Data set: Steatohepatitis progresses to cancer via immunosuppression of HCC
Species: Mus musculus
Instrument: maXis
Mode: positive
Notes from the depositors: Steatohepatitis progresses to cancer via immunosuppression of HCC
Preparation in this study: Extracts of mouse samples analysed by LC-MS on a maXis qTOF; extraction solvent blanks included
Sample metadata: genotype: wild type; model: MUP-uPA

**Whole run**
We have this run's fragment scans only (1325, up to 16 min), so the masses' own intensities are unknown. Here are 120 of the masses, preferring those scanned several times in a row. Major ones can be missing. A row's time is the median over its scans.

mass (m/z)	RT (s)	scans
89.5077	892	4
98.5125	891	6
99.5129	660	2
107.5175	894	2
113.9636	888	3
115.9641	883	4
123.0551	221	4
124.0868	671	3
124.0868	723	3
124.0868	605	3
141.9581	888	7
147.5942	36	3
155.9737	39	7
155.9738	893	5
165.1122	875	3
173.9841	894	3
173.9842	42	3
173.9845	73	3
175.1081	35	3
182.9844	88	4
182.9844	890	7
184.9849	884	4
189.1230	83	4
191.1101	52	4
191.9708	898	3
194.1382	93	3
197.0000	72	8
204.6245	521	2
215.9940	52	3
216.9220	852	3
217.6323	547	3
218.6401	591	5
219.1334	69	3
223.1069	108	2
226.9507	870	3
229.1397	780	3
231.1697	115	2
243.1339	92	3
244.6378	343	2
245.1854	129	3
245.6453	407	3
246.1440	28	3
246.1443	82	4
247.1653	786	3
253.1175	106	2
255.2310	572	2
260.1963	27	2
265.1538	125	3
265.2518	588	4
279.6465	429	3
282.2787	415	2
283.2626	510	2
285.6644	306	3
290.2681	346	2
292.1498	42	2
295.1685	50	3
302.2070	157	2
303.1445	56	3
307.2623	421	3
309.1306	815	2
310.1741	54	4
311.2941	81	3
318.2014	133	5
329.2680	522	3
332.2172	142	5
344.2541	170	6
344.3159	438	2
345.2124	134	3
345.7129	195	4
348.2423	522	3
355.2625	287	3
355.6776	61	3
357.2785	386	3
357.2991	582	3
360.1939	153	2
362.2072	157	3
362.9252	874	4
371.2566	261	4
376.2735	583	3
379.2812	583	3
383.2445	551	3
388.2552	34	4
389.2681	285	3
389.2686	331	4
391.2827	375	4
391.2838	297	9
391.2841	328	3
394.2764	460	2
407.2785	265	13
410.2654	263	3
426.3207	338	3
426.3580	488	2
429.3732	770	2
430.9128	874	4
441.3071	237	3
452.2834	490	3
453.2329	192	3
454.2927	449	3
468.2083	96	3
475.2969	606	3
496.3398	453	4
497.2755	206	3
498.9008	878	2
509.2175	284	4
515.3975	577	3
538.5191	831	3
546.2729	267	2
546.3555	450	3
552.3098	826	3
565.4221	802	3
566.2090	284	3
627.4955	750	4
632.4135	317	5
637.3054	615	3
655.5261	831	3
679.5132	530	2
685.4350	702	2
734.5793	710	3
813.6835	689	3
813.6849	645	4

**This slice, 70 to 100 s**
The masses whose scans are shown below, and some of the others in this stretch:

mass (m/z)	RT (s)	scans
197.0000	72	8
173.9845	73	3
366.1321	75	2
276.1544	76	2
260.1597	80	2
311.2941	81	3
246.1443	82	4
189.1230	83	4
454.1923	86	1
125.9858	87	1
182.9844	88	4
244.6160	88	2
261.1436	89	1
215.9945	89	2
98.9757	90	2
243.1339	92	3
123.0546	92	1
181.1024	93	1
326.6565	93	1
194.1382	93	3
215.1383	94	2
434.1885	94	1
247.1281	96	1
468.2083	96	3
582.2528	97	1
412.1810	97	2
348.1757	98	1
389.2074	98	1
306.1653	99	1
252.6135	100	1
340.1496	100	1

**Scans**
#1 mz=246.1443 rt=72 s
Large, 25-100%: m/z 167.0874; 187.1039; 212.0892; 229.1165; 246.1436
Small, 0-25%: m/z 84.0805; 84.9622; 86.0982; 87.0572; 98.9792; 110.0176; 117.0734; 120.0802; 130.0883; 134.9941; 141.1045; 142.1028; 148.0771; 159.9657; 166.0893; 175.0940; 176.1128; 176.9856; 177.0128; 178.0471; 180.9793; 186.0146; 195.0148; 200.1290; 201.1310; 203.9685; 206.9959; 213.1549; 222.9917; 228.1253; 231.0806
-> Ion formula C10H20N3O4+; adduct and structure open. A better scan would help confirm this. Some main peaks are unassigned, so the spectrum may be mixed.

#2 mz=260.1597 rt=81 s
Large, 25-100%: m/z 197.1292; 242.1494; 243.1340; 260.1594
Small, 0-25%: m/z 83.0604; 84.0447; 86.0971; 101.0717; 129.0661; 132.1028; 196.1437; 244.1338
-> Assigned product ions: 243.1340 C11H19N2O4+, 242.1494 C11H20N3O3+, 197.1292 C10H17N2O2+. Likely formula C11H21N3O4 ([M+H]+, ion C11H22N3O4+). (p = 0.96). Class: Carboxylic acids and derivatives.
Candidates for C11H21N3O4 [M+H]+, with the chance of each:
Gln-Ile, CCC(C)C(NC(=O)C(N)CCC(N)=O)C(=O)O: 0.10
Gln-Leu, CC(C)CC(NC(=O)C(N)CCC(N)=O)C(=O)O: 0.06
not listed: 0.84

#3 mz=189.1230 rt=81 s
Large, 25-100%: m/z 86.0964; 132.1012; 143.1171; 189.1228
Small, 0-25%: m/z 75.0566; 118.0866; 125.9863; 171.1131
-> Likely formula C8H16N2O3 ([M+H]+, ion C8H17N2O3+). (p = 0.97).
Candidates for C8H16N2O3 [M+H]+, with the chance of each:
Gly-Ile, CCC(C)C(NC(=O)CN)C(=O)O: 0.17
not listed: 0.83

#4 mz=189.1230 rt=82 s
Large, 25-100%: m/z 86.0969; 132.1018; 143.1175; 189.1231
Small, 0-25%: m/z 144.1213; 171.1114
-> Likely formula C8H16N2O3 ([M+H]+, ion C8H17N2O3+). (p = 1.00). Class: Carboxylic acids and derivatives.
Candidates for C8H16N2O3 [M+H]+, with the chance of each:
Gly-Ile, CCC(C)C(NC(=O)CN)C(=O)O: 0.17
not listed: 0.83

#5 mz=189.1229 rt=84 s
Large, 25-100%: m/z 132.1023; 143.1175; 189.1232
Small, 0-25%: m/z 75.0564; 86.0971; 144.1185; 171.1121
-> Likely formula C8H16N2O3 ([M+H]+, ion C8H17N2O3+). (p = 1.00). Class: Carboxylic acids and derivatives.
Candidates for C8H16N2O3 [M+H]+, with the chance of each:
Gly-Ile, CCC(C)C(NC(=O)CN)C(=O)O: 0.17
not listed: 0.83

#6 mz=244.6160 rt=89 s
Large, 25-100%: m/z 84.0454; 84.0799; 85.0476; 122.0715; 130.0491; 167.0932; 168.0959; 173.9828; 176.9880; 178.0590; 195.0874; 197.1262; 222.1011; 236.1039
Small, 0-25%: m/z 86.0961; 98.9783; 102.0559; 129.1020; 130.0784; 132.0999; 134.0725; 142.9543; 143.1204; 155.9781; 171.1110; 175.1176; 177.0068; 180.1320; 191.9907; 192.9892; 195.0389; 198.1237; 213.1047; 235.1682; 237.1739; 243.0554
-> No confident match or formula.

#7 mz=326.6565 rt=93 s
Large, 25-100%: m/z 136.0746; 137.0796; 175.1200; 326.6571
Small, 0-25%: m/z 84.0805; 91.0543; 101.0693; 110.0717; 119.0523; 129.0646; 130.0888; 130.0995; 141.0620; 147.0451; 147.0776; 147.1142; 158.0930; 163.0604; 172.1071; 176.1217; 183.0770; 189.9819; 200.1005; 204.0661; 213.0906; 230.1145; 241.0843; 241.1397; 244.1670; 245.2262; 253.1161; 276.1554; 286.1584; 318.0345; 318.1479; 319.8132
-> By mass alone: 91.0543 C7H7+, 84.0805 C5H10N+.

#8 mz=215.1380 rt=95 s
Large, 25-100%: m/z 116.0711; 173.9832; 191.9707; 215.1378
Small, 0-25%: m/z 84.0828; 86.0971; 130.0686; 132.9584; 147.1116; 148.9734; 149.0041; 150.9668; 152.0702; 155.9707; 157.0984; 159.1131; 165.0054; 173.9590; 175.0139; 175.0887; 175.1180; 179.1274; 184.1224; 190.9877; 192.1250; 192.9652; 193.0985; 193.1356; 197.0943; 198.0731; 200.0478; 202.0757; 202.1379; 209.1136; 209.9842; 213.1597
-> Ion formula C10H19N2O3+; adduct and structure open. A better scan would help confirm this. Some main peaks are unassigned, so the spectrum may be mixed.

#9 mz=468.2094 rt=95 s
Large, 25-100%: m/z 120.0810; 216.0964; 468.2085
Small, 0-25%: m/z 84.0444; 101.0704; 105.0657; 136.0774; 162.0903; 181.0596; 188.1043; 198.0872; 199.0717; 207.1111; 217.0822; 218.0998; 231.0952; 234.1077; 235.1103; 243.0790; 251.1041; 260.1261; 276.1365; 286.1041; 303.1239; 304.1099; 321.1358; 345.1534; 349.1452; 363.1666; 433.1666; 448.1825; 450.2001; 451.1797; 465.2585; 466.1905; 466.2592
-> Likely formula C20H29N5O8 ([M+H]+, ion C20H30N5O8+). (p = 0.91).
Candidates for C20H29N5O8 [M+H]+, with the chance of each:
NC(=O)CCC(NC(=O)C(CO)NC(=O)C(N)Cc1ccccc1)C(=O)NC(CO)C(=O)O (in silico): 0.15
not listed: 0.85

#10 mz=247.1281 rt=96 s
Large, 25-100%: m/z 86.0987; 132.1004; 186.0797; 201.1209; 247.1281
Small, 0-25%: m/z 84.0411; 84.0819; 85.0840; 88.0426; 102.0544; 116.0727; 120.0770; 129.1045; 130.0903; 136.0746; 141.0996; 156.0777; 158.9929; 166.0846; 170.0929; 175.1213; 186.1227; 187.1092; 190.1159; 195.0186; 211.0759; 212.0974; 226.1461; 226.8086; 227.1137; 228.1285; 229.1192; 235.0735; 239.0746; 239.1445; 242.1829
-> Best ion formula, uncertain: C10H19N2O5+.

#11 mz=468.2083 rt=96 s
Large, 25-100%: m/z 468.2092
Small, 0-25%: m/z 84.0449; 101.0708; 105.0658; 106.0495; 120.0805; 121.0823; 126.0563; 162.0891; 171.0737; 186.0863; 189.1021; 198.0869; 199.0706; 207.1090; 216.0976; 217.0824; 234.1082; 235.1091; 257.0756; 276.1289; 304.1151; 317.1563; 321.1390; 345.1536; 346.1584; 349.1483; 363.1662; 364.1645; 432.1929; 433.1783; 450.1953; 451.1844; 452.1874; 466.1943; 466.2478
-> Fragments: 363.1662 C17H23N4O5+, 234.1082 C8H16N3O5+, 216.0976 C8H14N3O4+, 120.0805 C8H10N+. Likely formula C20H29N5O8 ([M+H]+, ion C20H30N5O8+). (p = 0.91). Class: Polypeptides.
Candidates for C20H29N5O8 [M+H]+, with the chance of each:
NC(=O)CCC(NC(=O)C(CO)NC(=O)C(N)Cc1ccccc1)C(=O)NC(CO)C(=O)O (in silico): 0.15
not listed: 0.85

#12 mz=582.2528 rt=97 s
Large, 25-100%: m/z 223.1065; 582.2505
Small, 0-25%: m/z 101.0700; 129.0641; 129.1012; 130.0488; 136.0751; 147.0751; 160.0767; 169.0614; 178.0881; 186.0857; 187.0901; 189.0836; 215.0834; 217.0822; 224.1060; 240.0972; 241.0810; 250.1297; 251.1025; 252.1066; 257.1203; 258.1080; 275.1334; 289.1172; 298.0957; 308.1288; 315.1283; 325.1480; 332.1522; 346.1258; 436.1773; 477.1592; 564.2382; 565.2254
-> Mass differences fit NH3 to 565.2254. By mass alone: 130.0488 C5H8NO3+, 101.0700 C4H9N2O+.

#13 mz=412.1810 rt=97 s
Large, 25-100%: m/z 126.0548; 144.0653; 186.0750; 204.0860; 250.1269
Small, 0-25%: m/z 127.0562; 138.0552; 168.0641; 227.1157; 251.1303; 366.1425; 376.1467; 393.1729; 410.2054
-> Likely formula C16H29NO11 ([M+H]+, ion C16H30NO11+). (p = 0.96).
Candidates for C16H29NO11 [M+H]+, with the chance of each:
CCOC1OC(CO)C(O)C(OC2OC(CO)C(O)C(O)C2O)C1NC(C)=O (in silico): 0.16
CCOC1OC(CO)C(O)C(OC2OC(CO)C(O)C(O)C2NC(C)=O)C1O: 0.03
not listed: 0.81

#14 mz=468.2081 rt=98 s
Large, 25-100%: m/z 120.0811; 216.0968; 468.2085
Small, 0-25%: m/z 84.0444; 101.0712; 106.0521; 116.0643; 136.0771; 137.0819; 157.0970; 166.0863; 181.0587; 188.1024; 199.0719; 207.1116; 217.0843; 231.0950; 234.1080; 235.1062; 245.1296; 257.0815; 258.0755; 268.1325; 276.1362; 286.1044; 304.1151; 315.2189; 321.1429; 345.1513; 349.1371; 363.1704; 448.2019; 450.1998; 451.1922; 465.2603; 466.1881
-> Best ion formula, uncertain: C20H30N5O8+. (p = 0.73)

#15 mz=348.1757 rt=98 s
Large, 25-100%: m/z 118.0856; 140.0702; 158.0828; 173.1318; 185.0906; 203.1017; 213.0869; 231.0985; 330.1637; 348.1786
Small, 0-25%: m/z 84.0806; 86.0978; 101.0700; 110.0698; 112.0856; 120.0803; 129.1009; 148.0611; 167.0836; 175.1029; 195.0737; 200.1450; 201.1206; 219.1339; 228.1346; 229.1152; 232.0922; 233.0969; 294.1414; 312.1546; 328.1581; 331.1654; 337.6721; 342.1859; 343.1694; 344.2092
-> Mass differences fit 2 H2O to 312.1546, C5H7NO3 to 219.1339. By mass alone: 173.1318 C13H17+, 120.0803 C8H10N+, 118.0856 C5H12NO2+, 101.0700 C4H9N2O+, 84.0806 C5H10N+. Tentative formulas, best first: C14H26N3O7+, score 0.77. If right, neutral C14H25N3O7, [M+H]+.

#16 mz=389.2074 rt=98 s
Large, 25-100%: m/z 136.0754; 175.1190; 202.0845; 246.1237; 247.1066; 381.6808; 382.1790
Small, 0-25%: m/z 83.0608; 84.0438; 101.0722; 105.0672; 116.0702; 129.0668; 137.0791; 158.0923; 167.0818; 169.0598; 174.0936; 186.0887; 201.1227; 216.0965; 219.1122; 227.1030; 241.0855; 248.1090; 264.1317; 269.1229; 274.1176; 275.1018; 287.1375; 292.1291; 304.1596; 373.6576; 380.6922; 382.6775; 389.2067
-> By mass alone: 169.0598 C7H9N2O3+, 116.0702 C5H10NO2+, 84.0438 C4H6NO+, 83.0608 C4H7N2+.

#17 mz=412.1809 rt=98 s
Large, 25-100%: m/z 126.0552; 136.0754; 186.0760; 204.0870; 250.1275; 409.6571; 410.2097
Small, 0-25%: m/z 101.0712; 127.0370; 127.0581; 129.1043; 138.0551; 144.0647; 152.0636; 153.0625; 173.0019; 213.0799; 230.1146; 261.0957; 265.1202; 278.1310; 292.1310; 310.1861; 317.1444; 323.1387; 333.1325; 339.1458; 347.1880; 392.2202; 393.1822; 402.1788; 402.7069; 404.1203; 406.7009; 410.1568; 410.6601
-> Mass differences fit C6H10O5 to 250.1275. Likely formula C16H29NO11 ([M+H]+, ion C16H30NO11+). (p = 0.81). Class: Organooxygen compounds.
Candidates for C16H29NO11 [M+H]+, with the chance of each:
CCOC1OC(CO)C(O)C(OC2OC(CO)C(O)C(O)C2NC(C)=O)C1O: 0.14
COC1OC(CO)C(O)C(OC)C1OC1OC(CO)C(O)C(O)C1NC(C)=O: 0.05
COOC1OC(OC2C(O)C(CO)OC(OC)C2NC(C)=O)C(O)C(O)C1C: 0.04
not listed: 0.77

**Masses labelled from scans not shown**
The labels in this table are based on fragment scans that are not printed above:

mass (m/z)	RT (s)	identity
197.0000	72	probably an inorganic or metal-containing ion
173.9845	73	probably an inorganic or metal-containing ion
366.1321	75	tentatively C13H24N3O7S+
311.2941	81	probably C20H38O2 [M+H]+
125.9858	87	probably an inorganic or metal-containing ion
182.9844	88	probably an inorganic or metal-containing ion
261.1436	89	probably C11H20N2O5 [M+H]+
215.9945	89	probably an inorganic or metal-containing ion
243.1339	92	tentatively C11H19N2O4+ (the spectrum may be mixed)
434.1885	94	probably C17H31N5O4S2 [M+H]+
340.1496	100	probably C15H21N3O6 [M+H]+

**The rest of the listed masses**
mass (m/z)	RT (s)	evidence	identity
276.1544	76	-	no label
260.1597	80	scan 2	probably C11H21N3O4 [M+H]+
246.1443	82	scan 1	probably C10H20N3O4+ (the spectrum may be mixed)
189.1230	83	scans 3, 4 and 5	probably C8H16N2O3 [M+H]+
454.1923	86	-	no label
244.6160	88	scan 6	no label
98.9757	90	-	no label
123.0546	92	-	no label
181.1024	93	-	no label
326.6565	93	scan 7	no label
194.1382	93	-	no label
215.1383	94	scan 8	probably C10H19N2O3+ (the spectrum may be mixed)
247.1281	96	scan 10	tentatively C10H19N2O5+
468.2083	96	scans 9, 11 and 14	probably C20H29N5O8 [M+H]+
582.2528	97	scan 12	no label
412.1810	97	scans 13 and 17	probably C16H29NO11 [M+H]+
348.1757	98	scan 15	no label
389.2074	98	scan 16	no label
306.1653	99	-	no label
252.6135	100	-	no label